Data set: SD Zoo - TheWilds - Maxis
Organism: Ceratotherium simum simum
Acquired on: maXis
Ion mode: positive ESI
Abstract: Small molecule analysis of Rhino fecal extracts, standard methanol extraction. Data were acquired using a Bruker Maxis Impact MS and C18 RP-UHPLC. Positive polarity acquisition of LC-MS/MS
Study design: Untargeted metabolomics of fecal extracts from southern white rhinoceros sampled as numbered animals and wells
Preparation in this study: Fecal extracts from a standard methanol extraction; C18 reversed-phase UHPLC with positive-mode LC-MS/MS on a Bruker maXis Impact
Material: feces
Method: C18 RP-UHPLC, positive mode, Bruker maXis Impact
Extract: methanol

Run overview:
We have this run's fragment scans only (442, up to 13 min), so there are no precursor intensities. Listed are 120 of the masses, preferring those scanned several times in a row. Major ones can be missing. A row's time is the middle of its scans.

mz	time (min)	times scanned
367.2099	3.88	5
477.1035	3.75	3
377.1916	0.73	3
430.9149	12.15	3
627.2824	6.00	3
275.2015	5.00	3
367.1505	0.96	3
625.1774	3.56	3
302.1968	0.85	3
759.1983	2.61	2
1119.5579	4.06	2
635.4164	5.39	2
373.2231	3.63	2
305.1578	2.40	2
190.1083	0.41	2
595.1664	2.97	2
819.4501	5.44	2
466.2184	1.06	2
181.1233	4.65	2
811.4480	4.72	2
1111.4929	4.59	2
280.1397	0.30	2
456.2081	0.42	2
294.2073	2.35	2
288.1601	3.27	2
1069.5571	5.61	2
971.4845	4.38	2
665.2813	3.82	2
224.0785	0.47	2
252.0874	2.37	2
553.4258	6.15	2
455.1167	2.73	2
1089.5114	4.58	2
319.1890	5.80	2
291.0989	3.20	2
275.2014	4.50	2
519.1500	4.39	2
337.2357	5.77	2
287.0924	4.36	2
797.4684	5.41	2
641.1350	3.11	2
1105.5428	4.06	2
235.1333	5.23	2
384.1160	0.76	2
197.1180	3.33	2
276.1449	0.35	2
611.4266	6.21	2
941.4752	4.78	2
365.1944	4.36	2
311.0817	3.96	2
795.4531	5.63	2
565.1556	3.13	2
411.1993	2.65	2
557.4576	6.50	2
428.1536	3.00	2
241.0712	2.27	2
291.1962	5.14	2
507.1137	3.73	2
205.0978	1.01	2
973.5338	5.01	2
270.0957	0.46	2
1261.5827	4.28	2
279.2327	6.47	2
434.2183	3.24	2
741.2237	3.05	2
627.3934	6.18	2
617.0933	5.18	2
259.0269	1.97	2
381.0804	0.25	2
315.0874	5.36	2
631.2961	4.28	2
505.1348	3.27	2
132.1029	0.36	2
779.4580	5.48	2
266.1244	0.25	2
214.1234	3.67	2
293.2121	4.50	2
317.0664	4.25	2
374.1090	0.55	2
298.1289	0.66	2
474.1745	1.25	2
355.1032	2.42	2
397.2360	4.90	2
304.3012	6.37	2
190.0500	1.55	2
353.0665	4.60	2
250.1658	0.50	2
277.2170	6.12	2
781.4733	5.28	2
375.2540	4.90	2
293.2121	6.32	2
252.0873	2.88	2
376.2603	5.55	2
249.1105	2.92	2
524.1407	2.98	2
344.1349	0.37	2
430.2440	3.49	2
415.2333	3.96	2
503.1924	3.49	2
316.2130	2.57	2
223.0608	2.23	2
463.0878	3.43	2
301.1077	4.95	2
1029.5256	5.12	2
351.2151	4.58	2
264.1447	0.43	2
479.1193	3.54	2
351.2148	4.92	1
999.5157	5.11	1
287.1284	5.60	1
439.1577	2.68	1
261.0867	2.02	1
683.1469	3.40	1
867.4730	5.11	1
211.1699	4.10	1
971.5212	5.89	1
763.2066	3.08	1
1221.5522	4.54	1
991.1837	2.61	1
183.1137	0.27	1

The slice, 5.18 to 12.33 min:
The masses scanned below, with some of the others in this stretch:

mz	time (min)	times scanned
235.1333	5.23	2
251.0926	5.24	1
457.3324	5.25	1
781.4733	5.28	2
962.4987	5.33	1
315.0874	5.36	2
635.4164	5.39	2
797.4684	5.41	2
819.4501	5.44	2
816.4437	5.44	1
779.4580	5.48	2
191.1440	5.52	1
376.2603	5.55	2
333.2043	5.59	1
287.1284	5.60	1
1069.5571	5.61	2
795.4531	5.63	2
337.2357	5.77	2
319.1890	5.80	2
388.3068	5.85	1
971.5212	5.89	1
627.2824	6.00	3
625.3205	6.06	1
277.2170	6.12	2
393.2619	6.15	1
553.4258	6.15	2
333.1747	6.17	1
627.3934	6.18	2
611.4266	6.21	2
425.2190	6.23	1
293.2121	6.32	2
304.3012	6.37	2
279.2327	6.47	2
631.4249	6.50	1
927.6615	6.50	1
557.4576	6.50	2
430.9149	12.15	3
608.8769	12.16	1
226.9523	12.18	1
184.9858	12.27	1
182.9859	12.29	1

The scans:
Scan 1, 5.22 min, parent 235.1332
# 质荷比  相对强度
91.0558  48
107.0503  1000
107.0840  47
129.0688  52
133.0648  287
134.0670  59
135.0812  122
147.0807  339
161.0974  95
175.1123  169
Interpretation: Composition C14H19O3+; not identified further. Confidence 1.00.
Peak assignments: 175.1123 = C12H15O+ (C2H4O2 lost); 161.0974 = C11H13O+ (C3H6O2 lost); 147.0807 = C10H11O+ (C4H8O2 lost); 135.0812 = C9H11O+; 133.0648 = C9H9O+; 107.0503 = C7H7O+

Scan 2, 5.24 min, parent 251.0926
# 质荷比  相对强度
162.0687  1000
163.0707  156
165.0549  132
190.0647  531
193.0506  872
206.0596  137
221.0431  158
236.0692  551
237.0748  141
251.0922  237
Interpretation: C13H15O5+; most likely C13H14O5 as [M+H]+. No structure assigned. Confidence 0.98.
Peak assignments: 251.0922 = C13H15O5+ precursor; 236.0692 = C12H12O5+•; 206.0596 = C11H10O4+•; 193.0506 = C10H9O4+ (C3H6O lost); 165.0549 = C9H9O3+ (C4H6O2 lost); 162.0687 = C10H10O2+•

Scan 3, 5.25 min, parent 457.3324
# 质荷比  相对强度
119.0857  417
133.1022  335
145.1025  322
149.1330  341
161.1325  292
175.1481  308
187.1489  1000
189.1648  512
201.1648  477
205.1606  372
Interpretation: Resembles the [M+H]+ spectrum of 3-Hydroxy-11-ursen-28,13-olide (CC1CCC23CCC4(C)C5(C)CCC6C(C)(C)C(O)CCC6(C)C5C=CC4(OC2=O)C3C1C, m/z 455.3520); the precursor differs by +O -CH2. Formula C29H44O4, [M+H]+. Treat the relationship as a lead only.
Peak assignments: 205.1606 = C14H21O+; 201.1648 = C15H21+; 189.1648 = C14H21+; 187.1489 = C14H19+; 175.1481 = C13H19+; 161.1325 = C12H17+; 149.1330 = C11H17+; 145.1025 = C11H13+; 133.1022 = C10H13+; 119.0857 = C9H11+

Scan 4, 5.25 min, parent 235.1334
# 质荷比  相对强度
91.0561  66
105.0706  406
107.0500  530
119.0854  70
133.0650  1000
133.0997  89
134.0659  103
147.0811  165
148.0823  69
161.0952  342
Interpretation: Composition C14H19O3+; not identified further. Confidence 1.00.
Peak assignments: 147.0811 = C10H11O+ (C4H8O2 lost); 133.0650 = C9H9O+; 119.0854 = C9H11+; 107.0500 = C7H7O+; 105.0706 = C8H9+

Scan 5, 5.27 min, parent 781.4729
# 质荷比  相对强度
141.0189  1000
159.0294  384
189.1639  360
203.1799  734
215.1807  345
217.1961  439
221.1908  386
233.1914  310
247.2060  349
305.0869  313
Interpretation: Composition C42H69O13+; not identified further. Confidence 0.98.
Peak assignments: 305.0869 = C12H17O9+; 247.2060 = C17H27O+; 233.1914 = C16H25O+; 221.1908 = C15H25O+; 217.1961 = C16H25+; 215.1807 = C16H23+; 203.1799 = C15H23+; 189.1639 = C14H21+; 159.0294 = C6H7O5+; 141.0189 = C6H5O4+

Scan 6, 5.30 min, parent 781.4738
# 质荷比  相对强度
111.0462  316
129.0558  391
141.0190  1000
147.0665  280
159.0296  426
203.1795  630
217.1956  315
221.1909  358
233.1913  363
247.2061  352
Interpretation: Composition C42H69O13+; not identified further. Confidence 0.98.
Peak assignments: 247.2061 = C17H27O+; 233.1913 = C16H25O+; 221.1909 = C15H25O+; 217.1956 = C16H25+; 203.1795 = C15H23+; 159.0296 = C6H7O5+; 147.0665 = C6H11O4+; 141.0190 = C6H5O4+; 129.0558 = C6H9O3+

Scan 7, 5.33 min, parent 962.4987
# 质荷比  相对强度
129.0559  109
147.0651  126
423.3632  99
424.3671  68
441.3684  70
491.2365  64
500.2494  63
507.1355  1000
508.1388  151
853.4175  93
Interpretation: Tentative composition C46H76NO20+. Confidence 0.56.
Peak assignments: 507.1355 = C20H27O15+; 491.2365 = C19H39O14+; 423.3632 = C30H47O+; 147.0651 = C6H11O4+; 129.0559 = C6H9O3+

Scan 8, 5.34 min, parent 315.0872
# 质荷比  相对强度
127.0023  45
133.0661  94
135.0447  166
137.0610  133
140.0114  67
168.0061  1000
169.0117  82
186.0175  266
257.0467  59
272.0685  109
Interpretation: Pectolinarigenin, COc1ccc(-c2cc(=O)c3c(O)c(OC)c(O)cc3o2)cc1 or a close isomer (C17H14O6, [M+H]+). Confidence 0.97. Class: Flavonoids.
Possible structures for C17H14O6 [M+H]+ (probability): Pectolinarigenin, COc1ccc(-c2cc(=O)c3c(O)c(OC)c(O)cc3o2)cc1 (48%); ladanein, COc1ccc(-c2cc(=O)c3c(O)c(O)c(OC)cc3o2)cc1 (11%); something else (41%)
Peak assignments: 272.0685 = C15H12O5+•; 257.0467 = C14H9O5+ (C3H6O lost); 186.0175 = C7H6O6+•; 168.0061 = C7H4O5+•; 137.0610 = C8H9O2+; 135.0447 = C8H7O2+; 133.0661 = C9H9O+

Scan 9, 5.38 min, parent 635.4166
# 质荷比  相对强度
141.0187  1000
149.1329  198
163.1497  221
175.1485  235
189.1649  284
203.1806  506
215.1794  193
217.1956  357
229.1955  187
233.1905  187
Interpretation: Composition C36H59O9+; not identified further. Confidence 0.97.
Peak assignments: 233.1905 = C16H25O+; 229.1955 = C17H25+; 217.1956 = C16H25+; 215.1794 = C16H23+; 203.1806 = C15H23+; 189.1649 = C14H21+; 175.1485 = C13H19+; 163.1497 = C12H19+; 149.1329 = C11H17+; 141.0187 = C6H5O4+

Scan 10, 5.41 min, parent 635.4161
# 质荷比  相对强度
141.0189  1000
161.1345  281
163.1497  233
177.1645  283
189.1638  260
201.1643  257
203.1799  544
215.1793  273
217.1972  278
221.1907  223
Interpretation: Composition C36H59O9+; not identified further. Confidence 0.97.
Peak assignments: 221.1907 = C15H25O+; 217.1972 = C16H25+; 203.1799 = C15H23+; 201.1643 = C15H21+; 189.1638 = C14H21+; 177.1645 = C13H21+; 163.1497 = C12H19+; 141.0189 = C6H5O4+

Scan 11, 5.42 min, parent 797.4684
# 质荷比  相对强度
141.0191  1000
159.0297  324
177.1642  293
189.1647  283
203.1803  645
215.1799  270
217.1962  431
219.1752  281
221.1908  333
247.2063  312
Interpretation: [M+H]+ of C42H68O14; a weak lead is Soyasaponin III, CC1(C)CC(O)C2(C)CCC3(C)C(=CCC4C5(C)CCC(OC6OC(C(=O)O)C(O)C(O)C6OC6OC(CO)C(O)C(O)C6O)C(C)(CO)C5CCC43C)C2C1 or something close to it. Confidence 0.52.
Possible structures for C42H68O14 [M+H]+ (probability): Soyasaponin III, CC1(C)CC(O)C2(C)CCC3(C)C(=CCC4C5(C)CCC(OC6OC(C(=O)O)C(O)C(O)C6OC6OC(CO)C(O)C(O)C6O)C(C)(CO)C5CCC43C)C2C1 (28%); something else (72%)
Peak assignments: 247.2063 = C17H27O+; 221.1908 = C15H25O+; 219.1752 = C15H23O+; 217.1962 = C16H25+; 215.1799 = C16H23+; 203.1803 = C15H23+; 189.1647 = C14H21+; 177.1642 = C13H21+; 159.0297 = C6H7O5+; 141.0191 = C6H5O4+

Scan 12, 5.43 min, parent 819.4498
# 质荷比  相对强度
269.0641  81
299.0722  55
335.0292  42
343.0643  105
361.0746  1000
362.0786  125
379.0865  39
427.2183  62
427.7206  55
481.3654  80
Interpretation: Appears at about the same time as scan 11, and together they fit one molecule, C42H68O14, as [M+H]+ there and [M+Na]+ here. [M+Na]+ of C42H68O14; a weak lead is Soyasaponin III, CC1(C)CC(O)C2(C)CCC3(C)C(=CCC4C5(C)CCC(OC6OC(C(=O)O)C(O)C(O)C6OC6OC(CO)C(O)C(O)C6O)C(C)(CO)C5CCC43C)C2C1 or something close to it. Confidence 0.54.
Peak assignments: 481.3654 = C30H50NaO3+; 427.2183 = C18H35O11+; 343.0643 = C12H16NaO10+; 299.0722 = C20H11O3+; 269.0641 = C10H14NaO7+

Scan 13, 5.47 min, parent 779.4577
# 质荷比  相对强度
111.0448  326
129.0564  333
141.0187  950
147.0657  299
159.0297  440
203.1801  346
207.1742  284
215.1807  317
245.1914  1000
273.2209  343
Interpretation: Tentative composition C42H67O13+. Confidence 0.89.
Peak assignments: 245.1914 = C17H25O+; 215.1807 = C16H23+; 203.1801 = C15H23+; 159.0297 = C6H7O5+; 147.0657 = C6H11O4+; 141.0187 = C6H5O4+; 111.0448 = C6H7O2+

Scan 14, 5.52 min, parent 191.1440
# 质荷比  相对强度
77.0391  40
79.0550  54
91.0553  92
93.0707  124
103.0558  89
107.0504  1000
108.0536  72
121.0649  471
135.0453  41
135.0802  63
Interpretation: Composition C13H19O+; not identified further. Confidence 1.00.
Peak assignments: 135.0802 = C9H11O+ (C4H8 lost); 121.0649 = C8H9O+ (C5H10 lost); 107.0504 = C7H7O+ (C6H12 lost); 103.0558 = C8H7+ (C5H12O lost); 93.0707 = C7H9+ (C6H10O lost); 91.0553 = C7H7+; 79.0550 = C6H7+; 77.0391 = C6H5+

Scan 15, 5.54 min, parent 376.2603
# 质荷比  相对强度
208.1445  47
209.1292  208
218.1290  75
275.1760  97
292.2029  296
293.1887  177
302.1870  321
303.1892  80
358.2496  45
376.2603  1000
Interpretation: Likely CC(C)(C)C(=O)Nc1cc(NC(=O)C(C)(C)C)cc(NC(=O)C(C)(C)C)c1 (C21H33N3O3, [M+H]+). Confidence 0.70.
Possible structures for C21H33N3O3 [M+H]+ (probability): CC(C)(C)C(=O)Nc1cc(NC(=O)C(C)(C)C)cc(NC(=O)C(C)(C)C)c1 (70%); something else (30%)
Peak assignments: 376.2603 = C21H34N3O3+ precursor; 358.2496 = C21H32N3O2+ (H2O lost); 302.1870 = C17H24N3O2+ (C4H10O lost); 293.1887 = C16H25N2O3+ (C5H9N lost); 292.2029 = C16H26N3O2+ (C5H8O lost); 275.1760 = C16H23N2O2+; 218.1290 = C12H16N3O+; 209.1292 = C11H17N2O2+; 208.1445 = C11H18N3O+

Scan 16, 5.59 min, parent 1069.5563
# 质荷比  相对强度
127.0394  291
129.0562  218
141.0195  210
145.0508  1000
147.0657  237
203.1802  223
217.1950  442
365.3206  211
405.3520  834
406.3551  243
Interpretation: Likely Soyasaponin bg, CC1=C(O)C(=O)CC(OC2CC(C)(C)CC3C4=CCC5C6(C)CCC(OC7OC(C(=O)O)C(O)C(O)C7OC7OC(CO)C(O)C(O)C7OC7OC(C)C(O)C(O)C7O)C(C)(CO)C6CCC5(C)C4(C)CCC23C)O1 or a close isomer (C54H84O21, [M+H]+). Confidence 0.80.
Possible structures for C54H84O21 [M+H]+ (probability): Soyasaponin bg, CC1=C(O)C(=O)CC(OC2CC(C)(C)CC3C4=CCC5C6(C)CCC(OC7OC(C(=O)O)C(O)C(O)C7OC7OC(CO)C(O)C(O)C7OC7OC(C)C(O)C(O)C7O)C(C)(CO)C6CCC5(C)C4(C)CCC23C)O1 (50%); something else (50%)
Peak assignments: 405.3520 = C30H45+; 365.3206 = C27H41+; 217.1950 = C16H25+; 203.1802 = C15H23+; 147.0657 = C6H11O4+; 145.0508 = C6H9O4+; 141.0195 = C6H5O4+; 129.0562 = C6H9O3+; 127.0394 = C6H7O3+

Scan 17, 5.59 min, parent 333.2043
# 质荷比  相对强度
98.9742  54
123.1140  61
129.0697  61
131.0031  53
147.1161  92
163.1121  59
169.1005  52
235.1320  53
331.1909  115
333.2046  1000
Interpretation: Tentative composition C18H30NaO4+. Confidence 0.55.
Peak assignments: 333.2046 = C18H30NaO4+ precursor; 235.1320 = C12H20NaO3+ (C6H10O lost); 163.1121 = C11H15O+; 129.0697 = C10H9+

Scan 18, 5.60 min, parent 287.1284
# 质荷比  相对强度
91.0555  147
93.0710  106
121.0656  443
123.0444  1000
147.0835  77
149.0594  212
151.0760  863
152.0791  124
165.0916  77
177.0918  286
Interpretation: C17H19O4+; most likely C17H18O4 as [M+H]+. No structure assigned. Confidence 0.98.
Possible structures for C17H18O4 [M+H]+ (probability): 3-(2,4-dimethoxyphenyl)chroman-7-ol, COc1ccc(C2COc3cc(O)ccc3C2)c(OC)c1 (40%); COc1ccc(C2Oc3ccc(O)cc3C2C)c(OC)c1 (5%); something else (55%)
Peak assignments: 177.0918 = C11H13O2+; 165.0916 = C10H13O2+; 151.0760 = C9H11O2+; 123.0444 = C7H7O2+; 121.0656 = C8H9O+; 93.0710 = C7H9+; 91.0555 = C7H7+

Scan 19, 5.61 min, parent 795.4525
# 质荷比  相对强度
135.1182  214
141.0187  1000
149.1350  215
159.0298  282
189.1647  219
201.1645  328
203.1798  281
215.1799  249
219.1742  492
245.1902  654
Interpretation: Likely Zingibroside R1, CC1(C)CCC2(C(=O)O)CCC3(C)C(=CCC4C5(C)CCC(OC6OC(C(=O)O)C(O)C(O)C6OC6OC(CO)C(O)C(O)C6O)C(C)(C)C5CCC43C)C2C1 or a close isomer (C42H66O14, [M+H]+). Confidence 0.73.
Peak assignments: 245.1902 = C17H25O+; 215.1799 = C16H23+; 203.1798 = C15H23+; 201.1645 = C15H21+; 189.1647 = C14H21+; 159.0298 = C6H7O5+; 141.0187 = C6H5O4+; 135.1182 = C10H15+

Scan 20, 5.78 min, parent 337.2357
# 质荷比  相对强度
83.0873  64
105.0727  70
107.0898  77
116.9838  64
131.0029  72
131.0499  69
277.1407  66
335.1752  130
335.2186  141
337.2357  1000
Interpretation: Tentative composition C18H34NaO4+. This scan alone may not settle the call.

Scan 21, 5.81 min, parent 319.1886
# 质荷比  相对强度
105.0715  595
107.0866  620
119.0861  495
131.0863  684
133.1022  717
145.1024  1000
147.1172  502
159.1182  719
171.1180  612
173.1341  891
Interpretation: Tentative composition C17H28NaO4+. Confidence 0.54.
Peak assignments: 173.1341 = C13H17+; 171.1180 = C13H15+; 159.1182 = C12H15+; 147.1172 = C11H15+; 145.1024 = C11H13+; 133.1022 = C10H13+; 131.0863 = C10H11+; 119.0861 = C9H11+; 107.0866 = C8H11+

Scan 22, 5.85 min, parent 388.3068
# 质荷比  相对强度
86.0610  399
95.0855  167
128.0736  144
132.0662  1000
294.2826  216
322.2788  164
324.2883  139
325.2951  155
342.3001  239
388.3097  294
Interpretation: Composition C21H42NO5+; not identified further. Confidence 0.95.
Possible structures for C21H41NO5 [M+H]+ (probability): Mycestericin F, CCCCCCC(=O)CCCCCCCCCCC(O)C(N)(CO)C(=O)O (34%); 2-amino-3,4-dihydroxy-2-(hydroxymethyl)icos-6-enoic acid, CCCCCCCCCCCCCC=CCC(O)C(O)C(N)(CO)C(=O)O (11%); something else (55%)
Peak assignments: 388.3097 = C21H42NO5+ precursor; 342.3001 = C20H40NO3+ (CH2O2 lost); 294.2826 = C19H36NO+ (C2H6O4 lost); 132.0662 = C5H10NO3+; 95.0855 = C7H11+; 86.0610 = C4H8NO+

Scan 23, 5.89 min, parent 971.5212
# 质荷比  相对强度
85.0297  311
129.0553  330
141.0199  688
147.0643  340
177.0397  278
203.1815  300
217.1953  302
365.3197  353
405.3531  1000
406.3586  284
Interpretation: Tentative composition C49H79O19+. Confidence 0.80.
Peak assignments: 405.3531 = C30H45+; 217.1953 = C16H25+; 203.1815 = C15H23+; 177.0397 = C6H9O6+; 141.0199 = C6H5O4+; 129.0553 = C6H9O3+; 85.0297 = C4H5O2+

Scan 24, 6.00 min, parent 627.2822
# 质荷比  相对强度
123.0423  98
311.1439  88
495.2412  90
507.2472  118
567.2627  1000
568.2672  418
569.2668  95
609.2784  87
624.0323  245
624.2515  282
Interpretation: Tentative composition C35H39N4O7+. This scan alone may not settle the call.

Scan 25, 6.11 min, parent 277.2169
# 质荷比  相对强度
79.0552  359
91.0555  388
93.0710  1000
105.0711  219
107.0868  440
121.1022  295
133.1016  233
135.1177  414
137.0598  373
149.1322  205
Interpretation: Composition C18H29O2+; not identified further. Confidence 1.00. Class: Fatty Acyls.
Peak assignments: 137.0598 = C8H9O2+; 135.1177 = C10H15+; 133.1016 = C10H13+; 121.1022 = C9H13+; 107.0868 = C8H11+; 105.0711 = C8H9+; 93.0710 = C7H9+; 91.0555 = C7H7+; 79.0552 = C6H7+

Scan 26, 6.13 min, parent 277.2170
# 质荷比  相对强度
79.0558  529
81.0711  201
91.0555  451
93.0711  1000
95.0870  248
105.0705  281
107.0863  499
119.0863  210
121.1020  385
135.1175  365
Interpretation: Composition C18H29O2+; not identified further. Confidence 1.00.
Peak assignments: 135.1175 = C10H15+; 121.1020 = C9H13+; 119.0863 = C9H11+; 107.0863 = C8H11+; 105.0705 = C8H9+; 95.0870 = C7H11+; 93.0711 = C7H9+; 91.0555 = C7H7+; 81.0711 = C6H9+

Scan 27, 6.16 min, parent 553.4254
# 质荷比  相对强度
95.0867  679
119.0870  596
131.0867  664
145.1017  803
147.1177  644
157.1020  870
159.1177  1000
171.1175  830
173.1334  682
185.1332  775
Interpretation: Tentative composition C36H57O4+. Confidence 0.69.
Peak assignments: 185.1332 = C14H17+; 173.1334 = C13H17+; 171.1175 = C13H15+; 159.1177 = C12H15+; 157.1020 = C12H13+; 147.1177 = C11H15+; 145.1017 = C11H13+; 131.0867 = C10H11+; 119.0870 = C9H11+; 95.0867 = C7H11+

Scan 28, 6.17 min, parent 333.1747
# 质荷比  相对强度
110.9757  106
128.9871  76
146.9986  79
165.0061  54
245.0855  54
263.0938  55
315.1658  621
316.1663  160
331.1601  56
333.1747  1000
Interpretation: Mass differences fit H2O to 315.1658. No formula scored well. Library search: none.

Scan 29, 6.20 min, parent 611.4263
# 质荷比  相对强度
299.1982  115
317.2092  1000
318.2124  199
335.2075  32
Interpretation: Tentative composition C36H60NaO6+. Confidence 0.72.
Peak assignments: 317.2092 = C18H30NaO3+; 299.1982 = C18H28NaO2+

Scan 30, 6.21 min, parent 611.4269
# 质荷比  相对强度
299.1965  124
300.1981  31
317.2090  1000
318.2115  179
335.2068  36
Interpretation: Tentative composition C36H60NaO6+. This scan alone may not settle the call. Confidence 0.70.
Peak assignments: 317.2090 = C18H30NaO3+

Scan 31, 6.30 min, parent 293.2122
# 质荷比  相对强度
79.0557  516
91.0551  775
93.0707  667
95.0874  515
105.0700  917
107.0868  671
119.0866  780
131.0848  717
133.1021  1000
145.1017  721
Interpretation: Composition C18H29O3+; not identified further. Confidence 1.00.
Peak assignments: 145.1017 = C11H13+; 133.1021 = C10H13+; 119.0866 = C9H11+; 107.0868 = C8H11+; 105.0700 = C8H9+; 93.0707 = C7H9+; 91.0551 = C7H7+; 79.0557 = C6H7+

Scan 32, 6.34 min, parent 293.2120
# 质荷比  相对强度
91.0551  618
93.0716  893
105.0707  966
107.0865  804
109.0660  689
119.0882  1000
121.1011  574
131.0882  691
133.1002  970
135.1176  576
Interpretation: C18H29O3+; most likely C18H28O3 as [M+H]+. No structure assigned. Confidence 0.74.
Peak assignments: 135.1176 = C10H15+; 121.1011 = C9H13+; 109.0660 = C7H9O+; 107.0865 = C8H11+; 105.0707 = C8H9+; 91.0551 = C7H7+

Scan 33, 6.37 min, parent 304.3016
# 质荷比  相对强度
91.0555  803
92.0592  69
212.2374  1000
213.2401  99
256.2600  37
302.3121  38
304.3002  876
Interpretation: Benzododecinium, CCCCCCCCCCCC[N+](C)(C)Cc1ccccc1 or a close isomer (C21H38N, [M]+). Confidence 0.96.
Peak assignments: 304.3002 = C21H38N+ precursor; 212.2374 = C14H30N+ (C7H8 lost); 91.0555 = C7H7+

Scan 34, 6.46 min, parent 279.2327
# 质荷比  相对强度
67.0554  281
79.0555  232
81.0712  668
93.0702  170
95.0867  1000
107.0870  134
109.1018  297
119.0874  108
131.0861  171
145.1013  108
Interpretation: Composition C18H31O2+; not identified further. Confidence 1.00. Class: Fatty Acyls.
Peak assignments: 145.1013 = C11H13+; 131.0861 = C10H11+; 109.1018 = C8H13+; 107.0870 = C8H11+; 95.0867 = C7H11+; 93.0702 = C7H9+; 81.0712 = C6H9+; 79.0555 = C6H7+; 67.0554 = C5H7+

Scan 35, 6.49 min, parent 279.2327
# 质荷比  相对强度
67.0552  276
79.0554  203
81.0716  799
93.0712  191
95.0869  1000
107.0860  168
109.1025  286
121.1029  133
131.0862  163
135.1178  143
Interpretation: Composition C18H31O2+; not identified further. Confidence 1.00.
Peak assignments: 135.1178 = C10H15+; 131.0862 = C10H11+; 109.1025 = C8H13+; 107.0860 = C8H11+; 95.0869 = C7H11+; 93.0712 = C7H9+; 79.0554 = C6H7+; 67.0552 = C5H7+

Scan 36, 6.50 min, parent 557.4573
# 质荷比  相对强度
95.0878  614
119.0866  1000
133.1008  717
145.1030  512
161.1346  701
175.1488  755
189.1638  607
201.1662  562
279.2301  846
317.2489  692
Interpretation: Tentative composition C36H61O4+. Confidence 0.87.
Peak assignments: 317.2489 = C21H33O2+; 189.1638 = C14H21+; 175.1488 = C13H19+; 119.0866 = C9H11+

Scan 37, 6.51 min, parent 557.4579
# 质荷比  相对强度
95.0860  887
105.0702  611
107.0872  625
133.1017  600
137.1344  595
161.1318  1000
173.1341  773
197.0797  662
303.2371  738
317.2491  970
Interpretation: Tentative composition C36H61O4+.

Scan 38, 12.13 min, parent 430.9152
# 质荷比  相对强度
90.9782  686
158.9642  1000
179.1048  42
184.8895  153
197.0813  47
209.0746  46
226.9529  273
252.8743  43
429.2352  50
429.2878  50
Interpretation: Reads as salt cluster ion. Confidence 0.84.

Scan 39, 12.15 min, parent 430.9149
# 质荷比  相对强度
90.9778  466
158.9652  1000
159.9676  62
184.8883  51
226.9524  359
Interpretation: Reads as salt cluster ion. Confidence 0.84.

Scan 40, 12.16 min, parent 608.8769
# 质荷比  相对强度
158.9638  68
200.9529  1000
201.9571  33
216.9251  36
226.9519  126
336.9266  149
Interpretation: Reads as inorganic or metal-containing ion. Confidence 0.80.

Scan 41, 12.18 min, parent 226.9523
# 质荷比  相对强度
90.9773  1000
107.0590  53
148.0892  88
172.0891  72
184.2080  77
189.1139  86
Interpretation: Reads as salt cluster ion. This scan alone may not settle the call. Confidence 0.92.

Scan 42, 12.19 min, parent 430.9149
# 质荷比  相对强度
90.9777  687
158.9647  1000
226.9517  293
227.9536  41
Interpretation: Reads as salt cluster ion. Confidence 0.84.

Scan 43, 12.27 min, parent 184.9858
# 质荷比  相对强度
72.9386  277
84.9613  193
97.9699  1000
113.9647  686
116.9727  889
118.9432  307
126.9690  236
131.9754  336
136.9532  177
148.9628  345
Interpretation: Reads as inorganic or metal-containing ion. Confidence 0.80.

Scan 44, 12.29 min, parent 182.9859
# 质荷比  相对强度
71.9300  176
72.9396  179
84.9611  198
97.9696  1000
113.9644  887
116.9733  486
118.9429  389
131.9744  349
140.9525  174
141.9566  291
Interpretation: Reads as inorganic or metal-containing ion. Confidence 0.80.

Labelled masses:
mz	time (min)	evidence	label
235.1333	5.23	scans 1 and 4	C14H19O3+
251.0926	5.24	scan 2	probably C13H14O5 [M+H]+
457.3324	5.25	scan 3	probably C29H44O4 [M+H]+
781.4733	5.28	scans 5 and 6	C42H69O13+
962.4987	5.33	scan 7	tentatively C46H76NO20+
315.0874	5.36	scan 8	Pectolinarigenin or an isomer, C17H14O6 [M+H]+
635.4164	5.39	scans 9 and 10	C36H59O9+
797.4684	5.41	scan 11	tentatively Soyasaponin III or an isomer, C42H68O14 [M+H]+
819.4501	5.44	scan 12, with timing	probably [M+Na]+ of the molecule that gives 797.4684 (tentatively Soyasaponin III or an isomer)
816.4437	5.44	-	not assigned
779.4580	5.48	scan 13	tentatively C42H67O13+
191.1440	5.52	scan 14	C13H19O+
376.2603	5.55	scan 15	likely CC(C)(C)C(=O)Nc1cc(NC(=O)C(C)(C)C)cc(NC(=O)C(C)(C)C)c1, C21H33N3O3 [M+H]+, usually a lab contaminant
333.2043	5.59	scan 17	tentatively C18H30NaO4+
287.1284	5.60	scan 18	probably C17H18O4 [M+H]+
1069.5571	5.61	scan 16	likely Soyasaponin bg or an isomer, C54H84O21 [M+H]+
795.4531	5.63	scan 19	likely Zingibroside R1 or an isomer, C42H66O14 [M+H]+
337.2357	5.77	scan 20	tentatively C18H34NaO4+
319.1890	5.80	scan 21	tentatively C17H28NaO4+
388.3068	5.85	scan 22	C21H42NO5+
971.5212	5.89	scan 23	tentatively C49H79O19+
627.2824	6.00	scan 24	tentatively C35H39N4O7+
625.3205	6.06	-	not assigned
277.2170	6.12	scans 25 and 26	C18H29O2+
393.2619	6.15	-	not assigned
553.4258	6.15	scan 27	tentatively C36H57O4+
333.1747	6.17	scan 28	not assigned
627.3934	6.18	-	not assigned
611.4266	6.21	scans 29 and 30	tentatively C36H60NaO6+
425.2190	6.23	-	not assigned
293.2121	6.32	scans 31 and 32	probably C18H28O3 [M+H]+
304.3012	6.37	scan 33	Benzododecinium or an isomer, C21H38N [M]+, usually a lab contaminant
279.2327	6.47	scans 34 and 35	C18H31O2+
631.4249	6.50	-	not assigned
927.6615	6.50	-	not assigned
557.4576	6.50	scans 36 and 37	tentatively C36H61O4+
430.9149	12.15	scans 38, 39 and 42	probably a salt cluster ion
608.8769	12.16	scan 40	probably an inorganic or metal-containing ion
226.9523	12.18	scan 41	probably a salt cluster ion
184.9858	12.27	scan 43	probably an inorganic or metal-containing ion
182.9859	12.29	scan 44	probably an inorganic or metal-containing ion

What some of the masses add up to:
- At 5.41 min, 2 masses probably come from one molecule, tentatively Soyasaponin III or an isomer (C42H68O14): 797.4684 [M+H]+ and 819.4501 [M+Na]+.